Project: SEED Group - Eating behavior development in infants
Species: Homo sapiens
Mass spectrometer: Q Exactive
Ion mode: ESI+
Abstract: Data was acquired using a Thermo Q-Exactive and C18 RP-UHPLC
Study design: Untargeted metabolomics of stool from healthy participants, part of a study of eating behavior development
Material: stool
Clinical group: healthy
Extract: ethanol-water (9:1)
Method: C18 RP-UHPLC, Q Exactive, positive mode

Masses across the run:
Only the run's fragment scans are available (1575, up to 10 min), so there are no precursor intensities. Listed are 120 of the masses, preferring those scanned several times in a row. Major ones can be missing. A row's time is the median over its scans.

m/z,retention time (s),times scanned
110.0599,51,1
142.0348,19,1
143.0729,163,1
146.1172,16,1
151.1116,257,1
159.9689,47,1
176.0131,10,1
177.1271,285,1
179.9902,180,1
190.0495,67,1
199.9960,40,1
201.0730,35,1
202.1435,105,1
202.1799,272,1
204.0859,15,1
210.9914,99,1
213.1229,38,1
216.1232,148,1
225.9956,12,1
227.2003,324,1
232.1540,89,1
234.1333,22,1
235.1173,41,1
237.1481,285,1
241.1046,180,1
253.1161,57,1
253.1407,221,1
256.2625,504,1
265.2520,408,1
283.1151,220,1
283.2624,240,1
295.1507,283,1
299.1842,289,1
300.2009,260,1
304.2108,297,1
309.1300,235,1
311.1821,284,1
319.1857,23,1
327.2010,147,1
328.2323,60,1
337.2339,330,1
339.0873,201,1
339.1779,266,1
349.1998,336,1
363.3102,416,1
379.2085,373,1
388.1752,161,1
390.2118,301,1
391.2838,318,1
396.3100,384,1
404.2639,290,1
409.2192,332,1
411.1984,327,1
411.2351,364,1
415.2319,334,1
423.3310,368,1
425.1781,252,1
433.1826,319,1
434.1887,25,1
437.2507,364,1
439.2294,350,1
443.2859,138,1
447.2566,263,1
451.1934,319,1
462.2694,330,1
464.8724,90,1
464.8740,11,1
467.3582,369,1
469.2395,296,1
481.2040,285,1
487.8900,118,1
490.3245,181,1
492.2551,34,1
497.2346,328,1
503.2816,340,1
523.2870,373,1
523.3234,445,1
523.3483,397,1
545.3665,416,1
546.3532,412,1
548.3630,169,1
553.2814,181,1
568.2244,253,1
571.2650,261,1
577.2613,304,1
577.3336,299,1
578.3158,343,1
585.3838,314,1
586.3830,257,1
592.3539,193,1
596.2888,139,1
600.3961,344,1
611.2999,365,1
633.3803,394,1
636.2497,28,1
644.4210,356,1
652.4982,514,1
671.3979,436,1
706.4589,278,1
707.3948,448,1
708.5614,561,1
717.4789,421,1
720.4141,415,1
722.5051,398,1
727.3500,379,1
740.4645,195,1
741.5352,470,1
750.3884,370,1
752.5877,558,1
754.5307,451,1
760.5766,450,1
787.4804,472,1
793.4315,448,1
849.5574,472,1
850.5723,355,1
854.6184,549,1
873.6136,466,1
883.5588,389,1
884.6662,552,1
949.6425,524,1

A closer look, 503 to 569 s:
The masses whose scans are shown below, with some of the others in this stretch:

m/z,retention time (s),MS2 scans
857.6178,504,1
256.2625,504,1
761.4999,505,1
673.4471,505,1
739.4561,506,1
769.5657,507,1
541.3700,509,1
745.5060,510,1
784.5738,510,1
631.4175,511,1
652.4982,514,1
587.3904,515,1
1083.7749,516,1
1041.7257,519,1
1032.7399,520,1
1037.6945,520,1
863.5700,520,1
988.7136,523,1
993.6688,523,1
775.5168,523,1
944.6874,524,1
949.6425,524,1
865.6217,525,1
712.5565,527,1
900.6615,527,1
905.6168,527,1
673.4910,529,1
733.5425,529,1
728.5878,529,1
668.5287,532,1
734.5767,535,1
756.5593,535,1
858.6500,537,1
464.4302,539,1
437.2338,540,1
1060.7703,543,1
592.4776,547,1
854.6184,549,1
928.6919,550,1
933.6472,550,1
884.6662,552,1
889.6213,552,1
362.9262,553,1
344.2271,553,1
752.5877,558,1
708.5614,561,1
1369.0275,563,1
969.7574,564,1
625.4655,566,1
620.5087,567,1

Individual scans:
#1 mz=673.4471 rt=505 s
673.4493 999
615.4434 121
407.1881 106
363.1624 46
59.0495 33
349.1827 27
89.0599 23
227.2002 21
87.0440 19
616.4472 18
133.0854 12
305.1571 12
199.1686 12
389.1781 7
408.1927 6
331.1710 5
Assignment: [M+Na]+ of C34H66O11; a weak lead is CCCCCCCCCCCCCCCCCC(=O)OCCOCCOCCOCCOCCOCCOCCOCC(=O)O or something close to it. Likely class: Carboxylic acids and derivatives.
Peak formulas, by exact mass:
- 59.0495 C3H7O+
- 87.0440 C4H7O2+
- 89.0599 C4H9O2+
- 199.1686 C12H23O2+
- 227.2002 C14H27O2+
- 305.1571 C12H26NaO7+
- 349.1827 C14H30NaO8+
- 363.1624 C14H28NaO9+
- 389.1781 C16H30NaO9+
- 407.1881 C16H32NaO10+
- 615.4434 C32H64NaO9+ (loss of C2H2O2)
- 673.4493 C34H66NaO11+ (precursor)

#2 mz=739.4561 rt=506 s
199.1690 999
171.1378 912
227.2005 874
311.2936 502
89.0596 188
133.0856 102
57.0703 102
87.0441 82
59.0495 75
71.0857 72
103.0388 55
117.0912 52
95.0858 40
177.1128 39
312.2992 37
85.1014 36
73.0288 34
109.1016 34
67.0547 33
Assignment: Low-mass fragments fit 171.1378 C10H19O2+, 117.0912 C6H13O2+, 103.0388 C4H7O3+, 89.0596 C4H9O2+, 87.0441 C4H7O2+, 71.0857 C5H11+, 59.0495 C3H7O+, 57.0703 C4H9+. Commonly read as 89.0596 (polyethylene glycol unit), though other structures fit.

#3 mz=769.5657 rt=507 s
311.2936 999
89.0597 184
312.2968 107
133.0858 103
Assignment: [M+H]+ of C40H80O13; a weak lead is CCCCCCCCCCCCCCCCCC(=O)OCCOCCOCCOCCOCCOCCOCCOCCOCCOCCOCCO or something close to it.
Peak formulas, by exact mass:
- 89.0597 C4H9O2+
- 311.2936 C20H39O2+

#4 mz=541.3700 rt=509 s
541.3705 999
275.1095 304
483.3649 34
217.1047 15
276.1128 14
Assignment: Likely CCCCCCCCCCCCCCCCCC(=O)OCCOCCOCCOCCOCC(=O)O or a close isomer (C28H54O8, [M+Na]+).
Peak formulas, by exact mass:
- 217.1047 C8H18NaO5+
- 275.1095 C10H20NaO7+
- 483.3649 C26H52NaO6+ (loss of C2H2O2)
- 541.3705 C28H54NaO8+ (precursor)

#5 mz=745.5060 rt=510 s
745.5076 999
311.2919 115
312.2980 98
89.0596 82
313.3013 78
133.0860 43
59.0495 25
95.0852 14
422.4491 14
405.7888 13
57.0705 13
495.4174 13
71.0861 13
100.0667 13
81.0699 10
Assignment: Tentative composition C38H74NaO12+.

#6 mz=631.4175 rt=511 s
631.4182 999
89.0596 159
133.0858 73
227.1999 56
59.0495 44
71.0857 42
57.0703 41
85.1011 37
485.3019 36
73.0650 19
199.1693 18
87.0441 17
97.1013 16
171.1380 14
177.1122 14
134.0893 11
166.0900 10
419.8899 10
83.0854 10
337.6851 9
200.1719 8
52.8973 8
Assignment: Ranked ion formulas (unconfirmed): C37H59O8+, score 0.10. Low-mass fragments fit 171.1380 C10H19O2+, 97.1013 C7H13+, 89.0596 C4H9O2+, 87.0441 C4H7O2+, 85.1011 C6H13+, 83.0854 C6H11+, 73.0650 C4H9O+, 71.0857 C5H11+, 59.0495 C3H7O+, 57.0703 C4H9+. Commonly read as 89.0596 (polyethylene glycol unit), though other structures fit.

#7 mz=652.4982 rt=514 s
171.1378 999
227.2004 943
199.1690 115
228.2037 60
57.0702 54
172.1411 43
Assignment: [M+NH4]+ of C34H66O10; a weak lead is CCCCCCCCCCCC(=O)OCCOCCOCCOCCOCCOCCOCCOC(=O)CCCCCCC or something close to it. Likely class: Fatty Acyls.
Peak formulas, by exact mass:
- 57.0702 C4H9+
- 171.1378 C10H19O2+
- 199.1690 C12H23O2+
- 227.2004 C14H27O2+

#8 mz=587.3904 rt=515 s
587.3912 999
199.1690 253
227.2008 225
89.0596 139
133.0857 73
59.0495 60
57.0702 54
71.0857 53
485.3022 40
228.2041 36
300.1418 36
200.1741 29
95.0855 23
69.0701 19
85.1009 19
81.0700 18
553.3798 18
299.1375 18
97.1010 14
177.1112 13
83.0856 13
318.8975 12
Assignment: Ranked ion formulas (unconfirmed): C30H55N2O9+, score 0.13. Low-mass fragments fit 97.1010 C7H13+, 95.0855 C7H11+, 89.0596 C4H9O2+, 85.1009 C6H13+, 83.0856 C6H11+, 81.0700 C6H9+, 71.0857 C5H11+, 69.0701 C5H9+, 59.0495 C3H7O+, 57.0702 C4H9+. Commonly read as 89.0596 (polyethylene glycol unit), though other structures fit.

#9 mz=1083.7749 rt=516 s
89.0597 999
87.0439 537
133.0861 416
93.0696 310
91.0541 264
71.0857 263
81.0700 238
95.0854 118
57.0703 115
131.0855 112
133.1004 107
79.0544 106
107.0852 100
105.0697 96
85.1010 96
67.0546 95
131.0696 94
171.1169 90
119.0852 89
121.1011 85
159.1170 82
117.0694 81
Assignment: Low-mass fragments fit 171.1169 C13H15+, 159.1170 C12H15+, 131.0855 C10H11+, 121.1011 C9H13+, 119.0852 C9H11+, 117.0694 C9H9+, 107.0852 C8H11+, 105.0697 C8H9+, 95.0854 C7H11+, 93.0696 C7H9+, 91.0541 C7H7+, 89.0597 C4H9O2+, 87.0439 C4H7O2+, 85.1010 C6H13+, 81.0700 C6H9+, 79.0544 C6H7+, 71.0857 C5H11+, 67.0546 C5H7+, 57.0703 C4H9+. Commonly read as 91.0541 (benzyl or tropylium), 89.0597 (polyethylene glycol unit), though other structures fit.

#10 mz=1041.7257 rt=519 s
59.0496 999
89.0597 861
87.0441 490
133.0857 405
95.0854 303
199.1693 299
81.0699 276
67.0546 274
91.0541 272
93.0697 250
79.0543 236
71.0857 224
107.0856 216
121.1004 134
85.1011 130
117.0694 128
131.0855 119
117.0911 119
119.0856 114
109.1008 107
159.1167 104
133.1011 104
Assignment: Tentative composition C52H106NaO18+. Another ion of the same compound would help confirm this.
Peak formulas, by exact mass:
- 59.0496 C3H7O+
- 67.0546 C5H7+
- 71.0857 C5H11+
- 79.0543 C6H7+
- 81.0699 C6H9+
- 85.1011 C6H13+
- 87.0441 C4H7O2+
- 89.0597 C4H9O2+
- 91.0541 C7H7+
- 93.0697 C7H9+
- 95.0854 C7H11+
- 107.0856 C8H11+
- 109.1008 C8H13+
- 117.0694 C9H9+
- 117.0911 C6H13O2+
- 119.0856 C9H11+
- 121.1004 C9H13+
- 131.0855 C10H11+
- 159.1167 C12H15+
- 199.1693 C12H23O2+

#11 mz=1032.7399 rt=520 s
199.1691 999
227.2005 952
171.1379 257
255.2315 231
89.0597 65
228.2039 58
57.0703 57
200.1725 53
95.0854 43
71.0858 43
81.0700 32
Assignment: Low-mass fragments fit 171.1379 C10H19O2+, 89.0597 C4H9O2+, 57.0703 C4H9+.

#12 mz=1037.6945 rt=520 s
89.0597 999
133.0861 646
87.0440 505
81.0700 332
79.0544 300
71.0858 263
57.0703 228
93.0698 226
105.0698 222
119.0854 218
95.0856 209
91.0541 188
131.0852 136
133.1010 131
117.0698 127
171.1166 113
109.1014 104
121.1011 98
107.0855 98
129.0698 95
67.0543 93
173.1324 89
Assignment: Low-mass fragments fit 173.1324 C13H17+, 171.1166 C13H15+, 131.0852 C10H11+, 129.0698 C10H9+, 121.1011 C9H13+, 119.0854 C9H11+, 117.0698 C9H9+, 109.1014 C8H13+, 107.0855 C8H11+, 105.0698 C8H9+, 95.0856 C7H11+, 93.0698 C7H9+, 91.0541 C7H7+, 89.0597 C4H9O2+, 87.0440 C4H7O2+, 81.0700 C6H9+, 79.0544 C6H7+, 71.0858 C5H11+, 67.0543 C5H7+, 57.0703 C4H9+. Commonly read as 91.0541 (benzyl or tropylium), 89.0597 (polyethylene glycol unit), though other structures fit.

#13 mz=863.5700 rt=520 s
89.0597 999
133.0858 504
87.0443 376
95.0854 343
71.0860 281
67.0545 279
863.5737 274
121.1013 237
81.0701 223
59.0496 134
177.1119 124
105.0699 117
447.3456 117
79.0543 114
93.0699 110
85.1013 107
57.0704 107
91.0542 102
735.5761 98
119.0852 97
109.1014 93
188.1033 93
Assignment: Low-mass fragments fit 121.1013 C9H13+, 119.0852 C9H11+, 109.1014 C8H13+, 105.0699 C8H9+, 95.0854 C7H11+, 93.0699 C7H9+, 91.0542 C7H7+, 89.0597 C4H9O2+, 87.0443 C4H7O2+, 85.1013 C6H13+, 81.0701 C6H9+, 79.0543 C6H7+, 71.0860 C5H11+, 67.0545 C5H7+, 59.0496 C3H7O+, 57.0704 C4H9+. Commonly read as 89.0597 (polyethylene glycol unit), though other structures fit.

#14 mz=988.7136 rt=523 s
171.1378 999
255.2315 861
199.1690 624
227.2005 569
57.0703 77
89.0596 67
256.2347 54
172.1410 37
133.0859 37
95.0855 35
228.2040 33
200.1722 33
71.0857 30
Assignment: Tentative composition C50H102NO17+.
Peak formulas, by exact mass:
- 57.0703 C4H9+
- 89.0596 C4H9O2+
- 171.1378 C10H19O2+
- 199.1690 C12H23O2+
- 227.2005 C14H27O2+
- 255.2315 C16H31O2+
Chance of each structure for C50H98O17 [M+NH4]+:
- CCCCCCCCCCCCCC(=O)OCCOCCOCCOCCOCCOCCOCCOCCOCCOCCOCCOCCOCCOCCOC(=O)CCCCCCC (in silico), p=17%
- something else, p=83%

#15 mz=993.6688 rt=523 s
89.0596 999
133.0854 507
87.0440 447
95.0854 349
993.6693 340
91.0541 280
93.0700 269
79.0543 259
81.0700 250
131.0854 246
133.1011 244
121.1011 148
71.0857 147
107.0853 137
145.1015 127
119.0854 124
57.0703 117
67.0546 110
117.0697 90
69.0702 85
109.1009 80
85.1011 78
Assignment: Tentative composition C50H98NaO17+. Another ion of the same compound would help confirm this.
Peak formulas, by exact mass:
- 57.0703 C4H9+
- 67.0546 C5H7+
- 69.0702 C5H9+
- 71.0857 C5H11+
- 79.0543 C6H7+
- 81.0700 C6H9+
- 85.1011 C6H13+
- 87.0440 C4H7O2+
- 89.0596 C4H9O2+
- 91.0541 C7H7+
- 93.0700 C7H9+
- 95.0854 C7H11+
- 107.0853 C8H11+
- 109.1009 C8H13+
- 117.0697 C9H9+
- 119.0854 C9H11+
- 121.1011 C9H13+
- 131.0854 C10H11+
- 145.1015 C11H13+
- 993.6693 C50H98NaO17+ (precursor)

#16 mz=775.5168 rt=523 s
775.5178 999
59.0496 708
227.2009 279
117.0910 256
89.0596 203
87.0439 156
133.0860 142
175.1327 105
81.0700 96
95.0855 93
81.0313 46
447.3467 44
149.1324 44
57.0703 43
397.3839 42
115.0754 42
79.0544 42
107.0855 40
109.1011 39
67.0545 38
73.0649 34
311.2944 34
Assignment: Low-mass fragments fit 149.1324 C11H17+, 117.0910 C6H13O2+, 115.0754 C6H11O2+, 109.1011 C8H13+, 107.0855 C8H11+, 95.0855 C7H11+, 89.0596 C4H9O2+, 87.0439 C4H7O2+, 81.0700 C6H9+, 79.0544 C6H7+, 67.0545 C5H7+, 59.0496 C3H7O+, 57.0703 C4H9+. Commonly read as 89.0596 (polyethylene glycol unit), though other structures fit.

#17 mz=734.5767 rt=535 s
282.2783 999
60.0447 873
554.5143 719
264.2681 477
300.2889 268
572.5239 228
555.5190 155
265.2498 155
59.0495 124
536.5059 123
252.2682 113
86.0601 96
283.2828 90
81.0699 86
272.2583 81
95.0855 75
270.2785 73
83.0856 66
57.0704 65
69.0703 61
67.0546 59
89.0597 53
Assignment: Ion C40H80NO10+, likely [M+H]+ of C40H79NO10; structure open.
Peak formulas, by exact mass:
- 57.0704 C4H9+
- 59.0495 C3H7O+
- 60.0447 C2H6NO+
- 67.0546 C5H7+
- 69.0703 C5H9+
- 81.0699 C6H9+
- 83.0856 C6H11+
- 86.0601 C4H8NO+
- 95.0855 C7H11+
- 252.2682 C17H34N+
- 264.2681 C18H34N+
- 270.2785 C17H36NO+
- 272.2583 C16H34NO2+
- 282.2783 C18H36NO+
- 300.2889 C18H38NO2+
- 554.5143 C34H68NO4+ (loss of C6H12O6)
- 572.5239 C34H70NO5+ (loss of C6H10O5)

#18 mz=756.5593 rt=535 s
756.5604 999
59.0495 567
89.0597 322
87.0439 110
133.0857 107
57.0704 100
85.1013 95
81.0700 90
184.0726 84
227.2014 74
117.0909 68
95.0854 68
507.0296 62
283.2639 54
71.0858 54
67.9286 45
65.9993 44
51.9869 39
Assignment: Comes out with scan 17, and the two masses fit one molecule, C40H79NO10, as [M+H]+ there and [M+Na]+ here. Lipid HexCer 34:0;O4 (C40H79NO10, [M+Na]+); chains and positions are not fixed. Another ion of the same compound would help confirm this.
Peak formulas, by exact mass:
- 57.0704 C4H9+
- 59.0495 C3H7O+
- 71.0858 C5H11+
- 81.0700 C6H9+
- 85.1013 C6H13+
- 87.0439 C4H7O2+
- 95.0854 C7H11+
- 117.0909 C6H13O2+
- 227.2014 C14H27O2+
- 283.2639 C18H35O2+
- 756.5604 C40H79NNaO10+ (precursor)

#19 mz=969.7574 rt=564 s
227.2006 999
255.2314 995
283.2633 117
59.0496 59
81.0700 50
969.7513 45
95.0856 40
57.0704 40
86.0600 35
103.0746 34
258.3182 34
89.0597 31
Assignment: Low-mass fragments fit 81.0700 C6H9+, 59.0496 C3H7O+.

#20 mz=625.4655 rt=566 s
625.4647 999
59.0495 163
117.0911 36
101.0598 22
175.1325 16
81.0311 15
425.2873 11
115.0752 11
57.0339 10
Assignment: [M+Na]+ of C34H66O8; a weak lead is CCCCCCCCCCCCCCCC(=O)OCCOCCOCCOCCOCCOC(=O)CCCCCCC or something close to it. Likely class: Fatty Acyls. Another ion of the same compound would help confirm this.
Peak formulas, by exact mass:
- 57.0339 C3H5O+
- 59.0495 C3H7O+
- 81.0311 C3H6NaO+
- 101.0598 C5H9O2+
- 115.0752 C6H11O2+
- 117.0911 C6H13O2+
- 175.1325 C9H19O3+
- 425.2873 C22H42NaO6+
- 625.4647 C34H66NaO8+ (precursor)

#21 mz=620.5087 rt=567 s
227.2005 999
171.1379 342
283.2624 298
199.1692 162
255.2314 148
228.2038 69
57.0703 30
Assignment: Appears at about the same time as scan 20, and the two masses fit one molecule, C34H66O8, as [M+Na]+ there and [M+NH4]+ here. That would make the ion C34H70NO8+.
Peak formulas, by exact mass:
- 171.1379 C10H19O2+
- 199.1692 C12H23O2+
- 227.2005 C14H27O2+
- 255.2314 C16H31O2+
- 283.2624 C18H35O2+

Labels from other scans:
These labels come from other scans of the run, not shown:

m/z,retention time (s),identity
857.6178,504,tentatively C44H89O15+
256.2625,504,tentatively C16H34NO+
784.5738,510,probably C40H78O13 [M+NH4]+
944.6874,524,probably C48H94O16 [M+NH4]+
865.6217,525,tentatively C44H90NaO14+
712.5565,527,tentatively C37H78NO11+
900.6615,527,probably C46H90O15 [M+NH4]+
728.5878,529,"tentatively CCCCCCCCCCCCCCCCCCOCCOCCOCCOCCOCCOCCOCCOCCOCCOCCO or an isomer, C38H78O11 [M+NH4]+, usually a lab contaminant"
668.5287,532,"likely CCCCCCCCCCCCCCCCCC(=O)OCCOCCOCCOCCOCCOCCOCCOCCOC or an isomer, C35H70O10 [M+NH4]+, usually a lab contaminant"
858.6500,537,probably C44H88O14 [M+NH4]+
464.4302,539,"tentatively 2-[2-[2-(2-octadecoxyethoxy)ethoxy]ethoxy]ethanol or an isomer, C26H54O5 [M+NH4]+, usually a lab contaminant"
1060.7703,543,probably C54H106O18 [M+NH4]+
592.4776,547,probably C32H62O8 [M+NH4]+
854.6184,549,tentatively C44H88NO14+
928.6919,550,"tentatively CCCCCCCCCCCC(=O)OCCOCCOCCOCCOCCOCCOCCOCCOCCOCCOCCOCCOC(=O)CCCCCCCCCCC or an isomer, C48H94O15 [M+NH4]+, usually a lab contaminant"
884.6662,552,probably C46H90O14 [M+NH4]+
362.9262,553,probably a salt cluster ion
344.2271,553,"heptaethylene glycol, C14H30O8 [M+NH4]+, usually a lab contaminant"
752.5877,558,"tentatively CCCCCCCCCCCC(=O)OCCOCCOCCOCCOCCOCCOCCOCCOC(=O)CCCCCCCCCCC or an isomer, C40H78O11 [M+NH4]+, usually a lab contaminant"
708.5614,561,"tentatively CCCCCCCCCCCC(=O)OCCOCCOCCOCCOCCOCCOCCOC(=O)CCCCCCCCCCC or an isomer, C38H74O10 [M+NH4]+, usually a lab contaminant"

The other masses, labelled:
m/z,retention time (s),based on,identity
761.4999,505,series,"probably a PEG-type polymer or detergent, one of a series with steps of C2H4O"
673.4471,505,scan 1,"tentatively CCCCCCCCCCCCCCCCCC(=O)OCCOCCOCCOCCOCCOCCOCCOCC(=O)O or an isomer, C34H66O11 [M+Na]+, usually a lab contaminant"
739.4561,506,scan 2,not assigned
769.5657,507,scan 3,"tentatively CCCCCCCCCCCCCCCCCC(=O)OCCOCCOCCOCCOCCOCCOCCOCCOCCOCCOCCO or an isomer, C40H80O13 [M+H]+, usually a lab contaminant"
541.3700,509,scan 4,"likely CCCCCCCCCCCCCCCCCC(=O)OCCOCCOCCOCCOCC(=O)O or an isomer, C28H54O8 [M+Na]+, usually a lab contaminant"
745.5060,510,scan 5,tentatively C38H74NaO12+
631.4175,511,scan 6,not assigned
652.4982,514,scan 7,"tentatively CCCCCCCCCCCC(=O)OCCOCCOCCOCCOCCOCCOCCOC(=O)CCCCCCC or an isomer, C34H66O10 [M+NH4]+, usually a lab contaminant"
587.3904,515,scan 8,not assigned
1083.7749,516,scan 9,not assigned
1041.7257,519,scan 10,tentatively C52H106NaO18+
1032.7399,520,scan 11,not assigned
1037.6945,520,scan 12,not assigned
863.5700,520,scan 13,not assigned
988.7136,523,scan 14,tentatively C50H102NO17+
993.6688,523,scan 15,tentatively C50H98NaO17+
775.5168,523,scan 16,not assigned
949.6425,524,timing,probably [M+Na]+ of the molecule that gives 944.6874 (C48H94O16)
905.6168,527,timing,probably [M+Na]+ of the molecule that gives 900.6615 (C46H90O15)
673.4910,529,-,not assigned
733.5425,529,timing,"probably [M+Na]+ of the molecule that gives 728.5878 (C38H78O11), usually a lab contaminant"
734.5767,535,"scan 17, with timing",probably [M+H]+ of the molecule that gives 756.5593 (likely HexCer 34:0;O4)
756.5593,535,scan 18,"likely HexCer 34:0;O4, C40H79NO10 [M+Na]+"
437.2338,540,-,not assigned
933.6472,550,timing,"probably [M+Na]+ of the molecule that gives 928.6919 (C48H94O15), usually a lab contaminant"
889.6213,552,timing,probably [M+Na]+ of the molecule that gives 884.6662 (C46H90O14)
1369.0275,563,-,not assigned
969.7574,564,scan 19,not assigned
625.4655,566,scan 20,"tentatively CCCCCCCCCCCCCCCC(=O)OCCOCCOCCOCCOCCOC(=O)CCCCCCC or an isomer, C34H66O8 [M+Na]+, usually a lab contaminant"
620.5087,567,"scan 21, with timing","probably [M+NH4]+ of the molecule that gives 625.4655 (C34H66O8), usually a lab contaminant"

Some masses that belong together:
- At 524 s, 2 masses probably come from one molecule, C48H94O16: 944.6874 [M+NH4]+ and 949.6425 [M+Na]+.
- At 527 s, 2 masses probably come from one molecule, C46H90O15: 900.6615 [M+NH4]+ and 905.6168 [M+Na]+.
- At 529 s, 2 masses probably come from one molecule, tentatively CCCCCCCCCCCCCCCCCCOCCOCCOCCOCCOCCOCCOCCOCCOCCOCCO or an isomer (C38H78O11), usually a lab contaminant: 728.5878 [M+NH4]+ and 733.5425 [M+Na]+.
- At 535 s, 2 masses probably come from one molecule, likely HexCer 34:0;O4 (C40H79NO10): 756.5593 [M+Na]+ and 734.5767 [M+H]+.
- At 550 s, 2 masses probably come from one molecule, tentatively CCCCCCCCCCCC(=O)OCCOCCOCCOCCOCCOCCOCCOCCOCCOCCOCCOCCOC(=O)CCCCCCCCCCC or an isomer (C48H94O15), usually a lab contaminant: 928.6919 [M+NH4]+ and 933.6472 [M+Na]+.
- At 552 s, 2 masses probably come from one molecule, C46H90O14: 884.6662 [M+NH4]+ and 889.6213 [M+Na]+.
- At 566 s, 2 masses probably come from one molecule, tentatively CCCCCCCCCCCCCCCC(=O)OCCOCCOCCOCCOCCOC(=O)CCCCCCC or an isomer (C34H66O8), usually a lab contaminant: 625.4655 [M+Na]+ and 620.5087 [M+NH4]+.